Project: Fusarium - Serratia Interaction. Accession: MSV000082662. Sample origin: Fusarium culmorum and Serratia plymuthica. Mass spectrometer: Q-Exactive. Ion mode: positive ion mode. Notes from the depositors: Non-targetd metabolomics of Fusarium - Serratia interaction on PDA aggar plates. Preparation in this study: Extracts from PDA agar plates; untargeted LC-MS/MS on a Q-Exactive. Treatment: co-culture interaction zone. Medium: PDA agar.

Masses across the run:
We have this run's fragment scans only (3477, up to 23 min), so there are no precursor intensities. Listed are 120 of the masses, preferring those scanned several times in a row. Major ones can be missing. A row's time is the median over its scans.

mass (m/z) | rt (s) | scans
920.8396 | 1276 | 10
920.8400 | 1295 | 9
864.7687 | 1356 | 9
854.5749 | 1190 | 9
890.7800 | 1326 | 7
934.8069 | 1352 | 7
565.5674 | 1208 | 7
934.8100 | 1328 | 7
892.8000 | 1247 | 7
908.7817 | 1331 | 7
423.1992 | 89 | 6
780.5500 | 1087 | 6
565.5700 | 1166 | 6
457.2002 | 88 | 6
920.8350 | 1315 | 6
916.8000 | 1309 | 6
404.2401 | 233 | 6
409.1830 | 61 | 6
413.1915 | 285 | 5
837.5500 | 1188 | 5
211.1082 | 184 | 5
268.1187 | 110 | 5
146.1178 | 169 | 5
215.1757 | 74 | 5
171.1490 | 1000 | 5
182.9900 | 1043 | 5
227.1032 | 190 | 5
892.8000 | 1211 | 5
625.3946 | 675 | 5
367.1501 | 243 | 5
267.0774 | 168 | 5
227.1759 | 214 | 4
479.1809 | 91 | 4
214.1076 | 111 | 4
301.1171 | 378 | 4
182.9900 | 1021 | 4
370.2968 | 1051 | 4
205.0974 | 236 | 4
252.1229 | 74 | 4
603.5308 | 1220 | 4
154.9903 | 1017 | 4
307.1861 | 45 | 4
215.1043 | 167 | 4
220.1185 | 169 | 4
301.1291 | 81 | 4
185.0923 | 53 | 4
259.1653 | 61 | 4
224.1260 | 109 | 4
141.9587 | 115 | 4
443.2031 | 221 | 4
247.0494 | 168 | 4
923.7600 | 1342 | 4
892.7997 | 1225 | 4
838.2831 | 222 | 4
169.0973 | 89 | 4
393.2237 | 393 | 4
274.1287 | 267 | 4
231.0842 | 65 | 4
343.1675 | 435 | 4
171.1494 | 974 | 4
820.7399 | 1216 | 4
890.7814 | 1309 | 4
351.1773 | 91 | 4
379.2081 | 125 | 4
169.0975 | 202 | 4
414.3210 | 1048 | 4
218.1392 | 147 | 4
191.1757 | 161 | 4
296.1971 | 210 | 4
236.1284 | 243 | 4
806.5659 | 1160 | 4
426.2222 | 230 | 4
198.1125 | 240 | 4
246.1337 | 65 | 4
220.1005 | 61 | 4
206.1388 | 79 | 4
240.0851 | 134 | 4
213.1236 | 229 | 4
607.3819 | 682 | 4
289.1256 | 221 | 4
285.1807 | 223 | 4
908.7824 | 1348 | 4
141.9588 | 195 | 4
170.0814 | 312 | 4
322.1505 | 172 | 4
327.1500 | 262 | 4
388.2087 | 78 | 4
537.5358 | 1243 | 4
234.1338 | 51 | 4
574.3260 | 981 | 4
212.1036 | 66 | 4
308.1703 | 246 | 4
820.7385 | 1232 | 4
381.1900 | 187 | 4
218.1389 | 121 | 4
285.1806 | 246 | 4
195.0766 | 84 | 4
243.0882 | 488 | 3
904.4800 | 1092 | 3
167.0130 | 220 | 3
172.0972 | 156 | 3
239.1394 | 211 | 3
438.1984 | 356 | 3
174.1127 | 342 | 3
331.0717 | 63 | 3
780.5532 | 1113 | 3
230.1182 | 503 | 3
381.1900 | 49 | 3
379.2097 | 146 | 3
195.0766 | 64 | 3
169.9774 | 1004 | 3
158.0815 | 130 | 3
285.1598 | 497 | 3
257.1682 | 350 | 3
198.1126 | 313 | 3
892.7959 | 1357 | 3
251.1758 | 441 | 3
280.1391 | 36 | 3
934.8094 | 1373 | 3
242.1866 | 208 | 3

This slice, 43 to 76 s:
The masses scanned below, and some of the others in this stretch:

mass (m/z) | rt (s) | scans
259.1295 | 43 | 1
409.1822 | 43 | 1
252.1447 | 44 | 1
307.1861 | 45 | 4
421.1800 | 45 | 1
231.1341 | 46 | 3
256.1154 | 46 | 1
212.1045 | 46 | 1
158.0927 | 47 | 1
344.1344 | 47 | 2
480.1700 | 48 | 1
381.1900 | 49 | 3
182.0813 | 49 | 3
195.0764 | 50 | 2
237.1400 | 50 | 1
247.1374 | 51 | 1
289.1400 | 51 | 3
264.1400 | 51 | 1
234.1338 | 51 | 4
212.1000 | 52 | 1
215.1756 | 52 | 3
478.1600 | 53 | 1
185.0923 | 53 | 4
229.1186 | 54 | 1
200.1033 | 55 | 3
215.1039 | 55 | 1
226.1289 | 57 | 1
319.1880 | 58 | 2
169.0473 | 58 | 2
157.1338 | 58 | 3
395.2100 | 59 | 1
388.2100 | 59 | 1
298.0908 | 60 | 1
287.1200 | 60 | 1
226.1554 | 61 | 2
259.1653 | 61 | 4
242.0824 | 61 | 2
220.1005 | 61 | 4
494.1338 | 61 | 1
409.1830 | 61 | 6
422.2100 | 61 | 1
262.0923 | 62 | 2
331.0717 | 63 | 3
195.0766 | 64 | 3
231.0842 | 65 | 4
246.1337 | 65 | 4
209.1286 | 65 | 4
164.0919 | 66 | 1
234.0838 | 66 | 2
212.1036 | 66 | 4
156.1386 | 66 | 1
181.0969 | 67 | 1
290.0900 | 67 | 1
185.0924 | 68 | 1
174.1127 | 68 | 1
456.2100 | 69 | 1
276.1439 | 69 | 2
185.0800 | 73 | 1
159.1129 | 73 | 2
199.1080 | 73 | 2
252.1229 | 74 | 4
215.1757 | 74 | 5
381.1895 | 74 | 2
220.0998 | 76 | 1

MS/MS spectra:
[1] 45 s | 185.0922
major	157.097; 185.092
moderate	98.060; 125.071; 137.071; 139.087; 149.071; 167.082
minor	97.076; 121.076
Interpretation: Composition C8H13N2O3+; not identified further. Confidence 0.99.

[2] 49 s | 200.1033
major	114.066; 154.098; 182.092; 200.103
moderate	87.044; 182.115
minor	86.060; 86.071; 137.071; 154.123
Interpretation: Likely formula C8H13N3O3 ([M+H]+, ion C8H14N3O3+). Confidence 0.96. Class: Carboxylic acids and derivatives.
Ranked candidates for C8H13N3O3 [M+H]+: 4-(2-imino-3-methyl-5-oxoimidazolidin-1-yl)butanoic acid, CN1CC(=O)N(CCCC(=O)O)C1=N: 0.20; CN1CC(=O)NC1=NCCCC(=O)O (in silico): 0.03; something else: 0.77

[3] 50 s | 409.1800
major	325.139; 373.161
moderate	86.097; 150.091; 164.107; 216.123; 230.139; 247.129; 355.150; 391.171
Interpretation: Likely formula C16H28N2O10 ([M+H]+, ion C16H29N2O10+). Confidence 0.95. Class: Carboxylic acids and derivatives.
Ranked candidates for C16H28N2O10 [M+H]+: N-(1-deoxyfructos-1-yl)-valyl-glutamate, CC(C)C(NCC1(O)OCC(O)C(O)C1O)C(=O)NC(CCC(=O)O)C(=O)O: 0.11; N-(1-deoxyfructos-1-yl)-isoleucyl-aspartate, CCC(C)C(NCC1(O)OCC(O)C(O)C1O)C(=O)NC(CC(=O)O)C(=O)O: 0.03; CC(C)C(NCC(=O)C(O)C(O)C(O)CO)C(=O)NC(CCC(=O)O)C(=O)O (in silico): 0.03; something else: 0.83

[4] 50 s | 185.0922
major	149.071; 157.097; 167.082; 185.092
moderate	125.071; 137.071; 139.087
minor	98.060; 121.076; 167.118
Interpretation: Composition C8H13N2O3+; not identified further. Confidence 0.99.

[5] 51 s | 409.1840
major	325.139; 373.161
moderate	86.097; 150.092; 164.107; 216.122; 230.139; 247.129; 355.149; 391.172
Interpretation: Likely formula C16H28N2O10 ([M+H]+, ion C16H29N2O10+). Confidence 0.96.
Ranked candidates for C16H28N2O10 [M+H]+: N-(1-deoxyfructos-1-yl)-isoleucyl-aspartate, CCC(C)C(NCC1(O)OCC(O)C(O)C1O)C(=O)NC(CC(=O)O)C(=O)O: 0.24; CC(C)CC(NCC(=O)C(O)C(O)C(O)CO)C(=O)NC(CC(=O)O)C(=O)O (in silico): 0.04; something else: 0.72

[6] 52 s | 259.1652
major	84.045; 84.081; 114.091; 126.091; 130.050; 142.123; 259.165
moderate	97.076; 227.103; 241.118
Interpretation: Likely formula C12H22N2O4 ([M+H]+, ion C12H23N2O4+). Confidence 0.96.

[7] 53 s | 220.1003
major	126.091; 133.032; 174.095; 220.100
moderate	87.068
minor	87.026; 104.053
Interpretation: Likely formula C9H17NO3S ([M+H]+, ion C9H18NO3S+). Confidence 0.99.
Ranked candidates for C9H17NO3S [M+H]+: CSCCC(NC(C)C(C)=O)C(=O)O (in silico): 0.17; 4-methylsulfanyl-2-(2-oxobutylamino)butanoic acid, CCC(=O)CNC(CCSC)C(=O)O: 0.05; something else: 0.78

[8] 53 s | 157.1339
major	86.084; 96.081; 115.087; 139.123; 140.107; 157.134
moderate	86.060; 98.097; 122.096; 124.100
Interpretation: Composition C8H17N2O+; not identified further. Confidence 0.99.

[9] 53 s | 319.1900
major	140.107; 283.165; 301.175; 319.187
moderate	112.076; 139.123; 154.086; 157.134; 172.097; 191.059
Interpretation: By mass alone: 157.134 C8H17N2O+, 154.086 C8H12NO2+, 139.123 C8H15N2+. Formula: undetermined. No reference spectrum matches.

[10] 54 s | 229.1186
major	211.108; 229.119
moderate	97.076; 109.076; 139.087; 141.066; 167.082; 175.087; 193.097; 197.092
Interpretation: Likely formula C10H16N2O4 ([M+H]+, ion C10H17N2O4+). Confidence 0.70.

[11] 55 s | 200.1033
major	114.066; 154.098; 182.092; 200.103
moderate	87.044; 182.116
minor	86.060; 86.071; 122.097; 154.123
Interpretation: Likely formula C8H13N3O3 ([M+H]+, ion C8H14N3O3+). Confidence 0.91. Class: Carboxylic acids and derivatives.
Ranked candidates for C8H13N3O3 [M+H]+: 4-(2-imino-3-methyl-5-oxoimidazolidin-1-yl)butanoic acid, CN1CC(=O)N(CCCC(=O)O)C1=N: 0.41; CN1CC(=O)NC1=NCCCC(=O)O (in silico): 0.05; something else: 0.54

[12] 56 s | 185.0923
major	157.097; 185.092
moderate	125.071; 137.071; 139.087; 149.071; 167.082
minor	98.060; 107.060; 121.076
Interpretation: Composition C8H13N2O3+; not identified further. Confidence 0.99.

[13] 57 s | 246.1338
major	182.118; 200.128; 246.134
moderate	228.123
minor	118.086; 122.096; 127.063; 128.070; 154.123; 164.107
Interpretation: Likely formula C11H19NO5 ([M+H]+, ion C11H20NO5+). Confidence 0.96. Class: Carboxylic acids and derivatives.

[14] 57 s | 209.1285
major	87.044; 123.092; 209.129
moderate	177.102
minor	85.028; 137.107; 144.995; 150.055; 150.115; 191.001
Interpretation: Composition C11H17N2O2+; not identified further. Confidence 0.99.

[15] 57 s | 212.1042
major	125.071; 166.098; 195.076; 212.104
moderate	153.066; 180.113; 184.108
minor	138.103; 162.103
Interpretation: Precursor loses CH2O2 to 166.098. Likely formula C9H13N3O3 ([M+H]+, ion C9H14N3O3+). Confidence 0.72. Class: Carboxylic acids and derivatives.

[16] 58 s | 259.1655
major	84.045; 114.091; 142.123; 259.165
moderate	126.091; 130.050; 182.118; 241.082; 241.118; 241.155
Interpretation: Likely formula C12H22N2O4 ([M+H]+, ion C12H23N2O4+). Confidence 0.96.

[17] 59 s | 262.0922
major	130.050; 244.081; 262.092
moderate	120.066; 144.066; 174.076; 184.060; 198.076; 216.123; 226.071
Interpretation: Composition C10H16NO7+; not identified further. Confidence 1.00. Class: Carboxylic acids and derivatives.

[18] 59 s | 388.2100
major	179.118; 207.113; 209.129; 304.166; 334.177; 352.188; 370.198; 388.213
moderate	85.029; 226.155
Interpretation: Precursor loses H2O to 370.198, 2 H2O to 352.188, 3 H2O to 334.177. Likely formula C17H29N3O7 ([M+H]+, ion C17H30N3O7+). Confidence 0.83. Class: Carboxylic acids and derivatives.
Ranked candidates for C17H29N3O7 [M+H]+: O=C(CNCCCCC1NC(=O)C2CCCN2C1=O)C(O)C(O)C(O)CO (in silico): 0.20; something else: 0.80

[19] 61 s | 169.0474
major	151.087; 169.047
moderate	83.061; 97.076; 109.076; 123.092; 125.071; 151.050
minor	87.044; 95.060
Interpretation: Tentative composition C6H10NaO4+. This scan alone may not settle the call.

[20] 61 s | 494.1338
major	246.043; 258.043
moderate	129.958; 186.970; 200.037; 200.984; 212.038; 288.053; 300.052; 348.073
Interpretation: Candidate ion formulas, none certain: C19H28NO12S+ 0.12. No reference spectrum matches.

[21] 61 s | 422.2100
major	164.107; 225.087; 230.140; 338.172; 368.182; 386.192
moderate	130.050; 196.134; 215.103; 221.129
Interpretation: By mass alone: 130.050 C5H8NO3+. Formula: undetermined. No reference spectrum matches.

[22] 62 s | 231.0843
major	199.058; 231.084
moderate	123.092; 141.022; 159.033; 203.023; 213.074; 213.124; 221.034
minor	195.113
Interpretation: Precursor loses H2O to 213.074, CH4O to 199.058. Tentative composition C8H16NaO6+.

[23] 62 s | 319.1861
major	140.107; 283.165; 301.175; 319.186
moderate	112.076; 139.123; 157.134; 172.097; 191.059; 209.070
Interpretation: Likely formula C14H26N2O6 ([M+H]+, ion C14H27N2O6+). Confidence 0.74.

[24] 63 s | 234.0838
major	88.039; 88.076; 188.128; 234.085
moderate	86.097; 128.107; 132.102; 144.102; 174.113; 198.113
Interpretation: Composition C9H13N3NaO3+; not identified further. Another ion of the same compound would help confirm this.

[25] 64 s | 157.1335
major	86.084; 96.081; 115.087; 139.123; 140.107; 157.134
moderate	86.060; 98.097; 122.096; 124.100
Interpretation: Likely formula C8H16N2O ([M+H]+, ion C8H17N2O+). Confidence 0.80.

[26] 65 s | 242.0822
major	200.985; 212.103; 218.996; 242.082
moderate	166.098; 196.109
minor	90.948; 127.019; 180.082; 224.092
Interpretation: This mass peaks at the same time as that of scan 7, and the two masses fit one molecule, C9H17NO3S, as [M+H]+ there and [M+Na]+ here. The ion is then C9H17NNaO3S+.

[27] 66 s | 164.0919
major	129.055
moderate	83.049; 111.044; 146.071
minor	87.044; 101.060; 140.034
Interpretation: Composition C6H14NO4+; not identified further. Confidence 1.00.

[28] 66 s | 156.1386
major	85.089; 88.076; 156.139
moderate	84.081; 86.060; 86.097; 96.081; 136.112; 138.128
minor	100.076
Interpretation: Composition C9H18NO+; not identified further. May be an in-source fragment. Confidence 0.99.

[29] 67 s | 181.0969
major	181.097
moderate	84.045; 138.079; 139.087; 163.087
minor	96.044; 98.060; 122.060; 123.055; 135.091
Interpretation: Composition C9H13N2O2+; not identified further. Confidence 0.96.

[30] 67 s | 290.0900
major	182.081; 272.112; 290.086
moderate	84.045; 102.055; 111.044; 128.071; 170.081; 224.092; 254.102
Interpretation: By mass alone: 128.071 C6H10NO2+, 111.044 C6H7O2+, 102.055 C4H8NO2+, 84.045 C4H6NO+. Possible markers: 84.045 (glutamate or glutamine fragment). Formula: undetermined. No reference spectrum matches.

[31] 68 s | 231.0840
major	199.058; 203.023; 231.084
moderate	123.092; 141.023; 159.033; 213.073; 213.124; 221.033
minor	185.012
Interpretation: Precursor loses H2O to 213.073, CH4O to 199.058. Tentative composition C8H16NaO6+.

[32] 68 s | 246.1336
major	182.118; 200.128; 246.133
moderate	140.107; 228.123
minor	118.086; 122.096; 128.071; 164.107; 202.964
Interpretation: Likely formula C11H19NO5 ([M+H]+, ion C11H20NO5+). Confidence 0.96.

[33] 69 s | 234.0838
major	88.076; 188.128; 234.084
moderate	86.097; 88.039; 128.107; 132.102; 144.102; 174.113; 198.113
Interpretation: Composition C9H13N3NaO3+; not identified further. Another ion of the same compound would help confirm this.

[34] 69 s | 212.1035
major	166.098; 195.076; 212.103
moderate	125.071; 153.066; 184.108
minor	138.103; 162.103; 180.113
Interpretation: Composition C9H14N3O3+; not identified further. Confidence 1.00. Class: Carboxylic acids and derivatives.

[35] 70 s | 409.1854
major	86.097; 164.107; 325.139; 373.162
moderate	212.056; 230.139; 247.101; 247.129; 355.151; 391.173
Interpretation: By mass alone: 164.107 C10H14NO+, 86.097 C5H12N+. Possible markers: 86.097 (leucine or isoleucine immonium). Formula: undetermined. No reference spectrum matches.

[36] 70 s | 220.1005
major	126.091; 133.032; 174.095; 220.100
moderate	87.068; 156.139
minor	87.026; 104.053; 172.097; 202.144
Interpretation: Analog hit: N-lactoyl-Methionine | CSCCC(NC(=O)C(C)O)C(=O)O | [M+H]+ | delta -1.9793 | +CH2 -O. Formula C9H17NO3S, [M+H]+. Treat the relationship as a lead only.

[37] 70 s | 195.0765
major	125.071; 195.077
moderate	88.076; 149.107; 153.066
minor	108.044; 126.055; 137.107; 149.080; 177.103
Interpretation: This mass peaks at the same time as that of scan 15, and together they fit one molecule, C9H13N3O3, as [M+H]+ there and [M+H-NH3]+ here. The ion is then C9H11N2O3+.

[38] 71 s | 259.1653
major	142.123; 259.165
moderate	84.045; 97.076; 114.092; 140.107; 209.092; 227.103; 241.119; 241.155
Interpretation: Likely formula C12H22N2O4 ([M+H]+, ion C12H23N2O4+). Confidence 0.93.

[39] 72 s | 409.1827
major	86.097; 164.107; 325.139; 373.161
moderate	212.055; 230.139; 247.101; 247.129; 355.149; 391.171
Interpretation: Likely formula C16H28N2O10 ([M+H]+, ion C16H29N2O10+). Confidence 0.98. Class: Carboxylic acids and derivatives.
Ranked candidates for C16H28N2O10 [M+H]+: N-(1-deoxyfructos-1-yl)-isoleucyl-aspartate, CCC(C)C(NCC1(O)OCC(O)C(O)C1O)C(=O)NC(CC(=O)O)C(=O)O: 0.24; CC(C)CC(NCC(=O)C(O)C(O)C(O)CO)C(=O)NC(CC(=O)O)C(=O)O (in silico): 0.04; something else: 0.72

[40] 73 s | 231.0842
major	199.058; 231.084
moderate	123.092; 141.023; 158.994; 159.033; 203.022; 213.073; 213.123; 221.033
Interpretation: Precursor loses H2O to 213.073, CH4O to 199.058. Tentative composition C8H16NaO6+.

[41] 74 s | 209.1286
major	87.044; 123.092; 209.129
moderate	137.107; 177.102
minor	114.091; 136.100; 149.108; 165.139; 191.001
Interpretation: Composition C11H17N2O2+; not identified further. Confidence 0.99.

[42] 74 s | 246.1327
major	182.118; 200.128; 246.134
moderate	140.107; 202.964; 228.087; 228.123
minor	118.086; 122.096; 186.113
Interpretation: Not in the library, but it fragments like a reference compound (CCNC(CCC(=O)O)C(=O)O) offset by +70.0419 = +C4H6O. Likely C11H19NO5, observed as [M+H]+. The formula is firmer than the structure.

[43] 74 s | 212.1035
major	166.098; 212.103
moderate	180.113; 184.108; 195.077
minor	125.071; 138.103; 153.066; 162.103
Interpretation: Likely formula C9H13N3O3 ([M+H]+, ion C9H14N3O3+). Confidence 0.71. Class: Carboxylic acids and derivatives.

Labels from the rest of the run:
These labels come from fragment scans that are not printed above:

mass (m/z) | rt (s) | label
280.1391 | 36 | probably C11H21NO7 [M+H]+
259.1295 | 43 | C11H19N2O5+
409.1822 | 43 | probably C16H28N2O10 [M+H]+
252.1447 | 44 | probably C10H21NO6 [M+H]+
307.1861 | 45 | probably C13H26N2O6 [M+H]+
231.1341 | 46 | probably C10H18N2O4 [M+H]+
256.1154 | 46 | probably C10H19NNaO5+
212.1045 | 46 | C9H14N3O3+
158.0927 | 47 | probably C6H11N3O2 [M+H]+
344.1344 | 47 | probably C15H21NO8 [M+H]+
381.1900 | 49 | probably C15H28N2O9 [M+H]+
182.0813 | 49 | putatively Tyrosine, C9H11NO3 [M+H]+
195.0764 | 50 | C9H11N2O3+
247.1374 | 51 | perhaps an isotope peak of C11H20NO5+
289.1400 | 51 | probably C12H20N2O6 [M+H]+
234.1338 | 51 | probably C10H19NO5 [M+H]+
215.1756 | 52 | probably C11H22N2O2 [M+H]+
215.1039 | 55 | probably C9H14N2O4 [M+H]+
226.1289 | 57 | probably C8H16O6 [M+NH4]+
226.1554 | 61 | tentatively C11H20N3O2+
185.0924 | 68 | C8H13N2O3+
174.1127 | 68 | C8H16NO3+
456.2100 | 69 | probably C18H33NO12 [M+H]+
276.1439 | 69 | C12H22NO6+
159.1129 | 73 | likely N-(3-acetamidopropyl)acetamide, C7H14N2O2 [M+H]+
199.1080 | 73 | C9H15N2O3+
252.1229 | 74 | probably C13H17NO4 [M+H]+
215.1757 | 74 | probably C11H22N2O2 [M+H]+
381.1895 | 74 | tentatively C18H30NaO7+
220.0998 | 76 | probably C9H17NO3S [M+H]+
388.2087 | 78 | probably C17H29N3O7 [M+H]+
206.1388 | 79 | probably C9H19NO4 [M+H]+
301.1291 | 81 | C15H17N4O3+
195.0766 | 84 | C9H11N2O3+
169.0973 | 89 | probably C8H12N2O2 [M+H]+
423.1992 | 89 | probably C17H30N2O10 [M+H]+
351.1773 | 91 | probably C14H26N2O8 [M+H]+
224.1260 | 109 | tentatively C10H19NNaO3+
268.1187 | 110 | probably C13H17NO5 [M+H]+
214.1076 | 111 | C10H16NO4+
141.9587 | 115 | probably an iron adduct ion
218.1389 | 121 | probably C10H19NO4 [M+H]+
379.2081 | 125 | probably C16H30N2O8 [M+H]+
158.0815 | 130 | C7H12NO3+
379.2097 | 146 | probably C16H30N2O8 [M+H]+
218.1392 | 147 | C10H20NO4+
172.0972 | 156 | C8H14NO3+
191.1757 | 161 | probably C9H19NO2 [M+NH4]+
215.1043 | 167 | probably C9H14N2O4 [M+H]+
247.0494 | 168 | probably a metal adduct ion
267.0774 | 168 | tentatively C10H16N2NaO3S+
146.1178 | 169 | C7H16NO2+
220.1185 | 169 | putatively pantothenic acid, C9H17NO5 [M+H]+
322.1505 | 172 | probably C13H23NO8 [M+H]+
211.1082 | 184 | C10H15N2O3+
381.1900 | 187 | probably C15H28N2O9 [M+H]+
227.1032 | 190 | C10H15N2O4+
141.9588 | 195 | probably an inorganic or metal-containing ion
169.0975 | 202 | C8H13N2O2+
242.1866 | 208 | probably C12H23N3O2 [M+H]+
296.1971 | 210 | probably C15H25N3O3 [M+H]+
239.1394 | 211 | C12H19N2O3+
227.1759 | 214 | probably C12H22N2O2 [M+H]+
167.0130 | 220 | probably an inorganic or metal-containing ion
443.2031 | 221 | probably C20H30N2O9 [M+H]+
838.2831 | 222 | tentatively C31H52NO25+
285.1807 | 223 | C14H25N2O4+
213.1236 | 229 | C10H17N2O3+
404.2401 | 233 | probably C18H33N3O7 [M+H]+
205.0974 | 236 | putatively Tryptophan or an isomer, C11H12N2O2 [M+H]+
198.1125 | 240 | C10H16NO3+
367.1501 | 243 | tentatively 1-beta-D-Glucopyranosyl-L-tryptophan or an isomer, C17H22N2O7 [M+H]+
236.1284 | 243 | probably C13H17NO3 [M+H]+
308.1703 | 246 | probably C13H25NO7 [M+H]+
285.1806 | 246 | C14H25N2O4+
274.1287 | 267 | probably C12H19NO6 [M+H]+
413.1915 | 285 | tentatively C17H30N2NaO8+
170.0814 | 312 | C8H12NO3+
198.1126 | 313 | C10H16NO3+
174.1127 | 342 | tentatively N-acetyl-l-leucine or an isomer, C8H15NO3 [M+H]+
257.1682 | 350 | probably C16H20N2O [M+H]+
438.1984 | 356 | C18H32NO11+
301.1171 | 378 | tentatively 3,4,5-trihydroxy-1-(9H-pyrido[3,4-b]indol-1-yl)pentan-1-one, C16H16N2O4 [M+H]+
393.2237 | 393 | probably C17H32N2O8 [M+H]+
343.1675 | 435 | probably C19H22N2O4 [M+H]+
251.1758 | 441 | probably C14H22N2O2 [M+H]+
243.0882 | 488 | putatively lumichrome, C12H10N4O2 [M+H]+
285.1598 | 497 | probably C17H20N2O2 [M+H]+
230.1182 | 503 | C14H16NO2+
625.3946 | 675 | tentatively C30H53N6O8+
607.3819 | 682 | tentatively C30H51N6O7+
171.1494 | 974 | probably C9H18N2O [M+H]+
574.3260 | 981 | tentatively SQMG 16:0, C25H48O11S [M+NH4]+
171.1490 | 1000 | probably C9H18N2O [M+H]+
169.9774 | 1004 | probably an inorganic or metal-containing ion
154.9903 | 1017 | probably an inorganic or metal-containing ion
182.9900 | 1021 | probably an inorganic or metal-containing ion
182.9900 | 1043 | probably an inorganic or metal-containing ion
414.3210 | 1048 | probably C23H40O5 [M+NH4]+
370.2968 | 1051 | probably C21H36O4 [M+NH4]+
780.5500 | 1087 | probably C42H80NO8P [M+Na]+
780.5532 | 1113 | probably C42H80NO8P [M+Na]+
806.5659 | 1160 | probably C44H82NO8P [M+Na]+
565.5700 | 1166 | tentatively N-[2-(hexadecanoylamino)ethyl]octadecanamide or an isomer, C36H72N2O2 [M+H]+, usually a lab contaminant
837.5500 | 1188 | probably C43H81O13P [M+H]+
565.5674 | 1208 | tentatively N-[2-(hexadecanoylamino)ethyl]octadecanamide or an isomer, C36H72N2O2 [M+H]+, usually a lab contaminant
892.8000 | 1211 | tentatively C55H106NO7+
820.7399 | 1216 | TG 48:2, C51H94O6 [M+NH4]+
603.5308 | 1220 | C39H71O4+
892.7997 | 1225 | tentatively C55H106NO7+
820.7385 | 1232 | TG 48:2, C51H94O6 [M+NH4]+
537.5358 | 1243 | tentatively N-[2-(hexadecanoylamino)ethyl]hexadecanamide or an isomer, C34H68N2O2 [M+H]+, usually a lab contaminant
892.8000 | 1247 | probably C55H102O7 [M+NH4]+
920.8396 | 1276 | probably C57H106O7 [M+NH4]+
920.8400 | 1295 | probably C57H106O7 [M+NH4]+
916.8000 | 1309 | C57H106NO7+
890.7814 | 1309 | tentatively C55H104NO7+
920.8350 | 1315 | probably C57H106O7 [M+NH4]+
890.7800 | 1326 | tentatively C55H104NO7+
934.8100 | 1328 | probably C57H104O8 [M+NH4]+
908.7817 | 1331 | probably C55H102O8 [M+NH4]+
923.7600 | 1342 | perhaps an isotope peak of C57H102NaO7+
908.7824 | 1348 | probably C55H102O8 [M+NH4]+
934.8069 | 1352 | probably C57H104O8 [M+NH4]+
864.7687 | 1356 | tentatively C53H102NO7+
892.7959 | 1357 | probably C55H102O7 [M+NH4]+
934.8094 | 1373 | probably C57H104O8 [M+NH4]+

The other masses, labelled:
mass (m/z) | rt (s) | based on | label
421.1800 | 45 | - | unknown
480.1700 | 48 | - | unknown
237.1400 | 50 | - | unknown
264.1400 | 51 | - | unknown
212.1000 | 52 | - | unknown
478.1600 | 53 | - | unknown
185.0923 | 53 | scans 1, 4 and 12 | C8H13N2O3+
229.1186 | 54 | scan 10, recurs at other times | probably C10H16N2O4 [M+H]+ (perhaps background, or a peak's tail)
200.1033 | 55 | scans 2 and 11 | probably C8H13N3O3 [M+H]+
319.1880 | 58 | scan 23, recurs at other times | probably C14H26N2O6 [M+H]+ (perhaps background, or a peak's tail)
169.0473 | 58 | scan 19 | tentatively C6H10NaO4+
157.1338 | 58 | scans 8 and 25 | probably C8H16N2O [M+H]+
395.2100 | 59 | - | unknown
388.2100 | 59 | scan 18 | probably C17H29N3O7 [M+H]+
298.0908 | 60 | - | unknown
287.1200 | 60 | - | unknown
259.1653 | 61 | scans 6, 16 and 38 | probably C12H22N2O4 [M+H]+
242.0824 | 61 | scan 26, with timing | probably [M+Na]+ of the molecule that gives 220.1005 (C9H17NO3S)
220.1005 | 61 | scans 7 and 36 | probably C9H17NO3S [M+H]+
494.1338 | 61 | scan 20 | unknown
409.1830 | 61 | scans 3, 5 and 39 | probably C16H28N2O10 [M+H]+
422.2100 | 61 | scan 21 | unknown
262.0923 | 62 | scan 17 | C10H16NO7+
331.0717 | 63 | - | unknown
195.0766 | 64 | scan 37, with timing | probably [M+H-NH3]+ of the molecule that gives 212.1036 (C9H13N3O3)
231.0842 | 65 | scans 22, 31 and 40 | tentatively C8H16NaO6+
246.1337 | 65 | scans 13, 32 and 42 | probably C11H19NO5 [M+H]+
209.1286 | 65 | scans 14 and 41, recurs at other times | C11H17N2O2+ (perhaps background, or a peak's tail)
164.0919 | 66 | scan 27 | C6H14NO4+
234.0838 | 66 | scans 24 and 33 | probably C9H13N3NaO3+
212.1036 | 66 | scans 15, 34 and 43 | probably C9H13N3O3 [M+H]+
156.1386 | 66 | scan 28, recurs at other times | C9H18NO+ (perhaps background, or a peak's tail)
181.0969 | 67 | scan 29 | C9H13N2O2+
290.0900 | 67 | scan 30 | unknown
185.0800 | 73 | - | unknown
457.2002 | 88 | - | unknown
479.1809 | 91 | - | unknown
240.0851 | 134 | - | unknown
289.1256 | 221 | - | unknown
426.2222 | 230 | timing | probably [M+Na]+ of the molecule that gives 404.2401 (C18H33N3O7)
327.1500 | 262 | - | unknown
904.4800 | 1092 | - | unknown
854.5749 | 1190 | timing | probably [M+NH4]+ of the molecule that gives 837.5500 (C43H81O13P)

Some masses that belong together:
- At 61 s, 2 masses probably come from one molecule, C9H17NO3S: 220.1005 [M+H]+ and 242.0824 [M+Na]+.
- At 66 s, 2 masses probably come from one molecule, C9H13N3O3: 212.1036 [M+H]+ and 195.0766 [M+H-NH3]+.
- At 233 s, 2 masses probably come from one molecule, C18H33N3O7: 404.2401 [M+H]+ and 426.2222 [M+Na]+.
- At 1188 s, 2 masses probably come from one molecule, C43H81O13P: 837.5500 [M+H]+ and 854.5749 [M+NH4]+.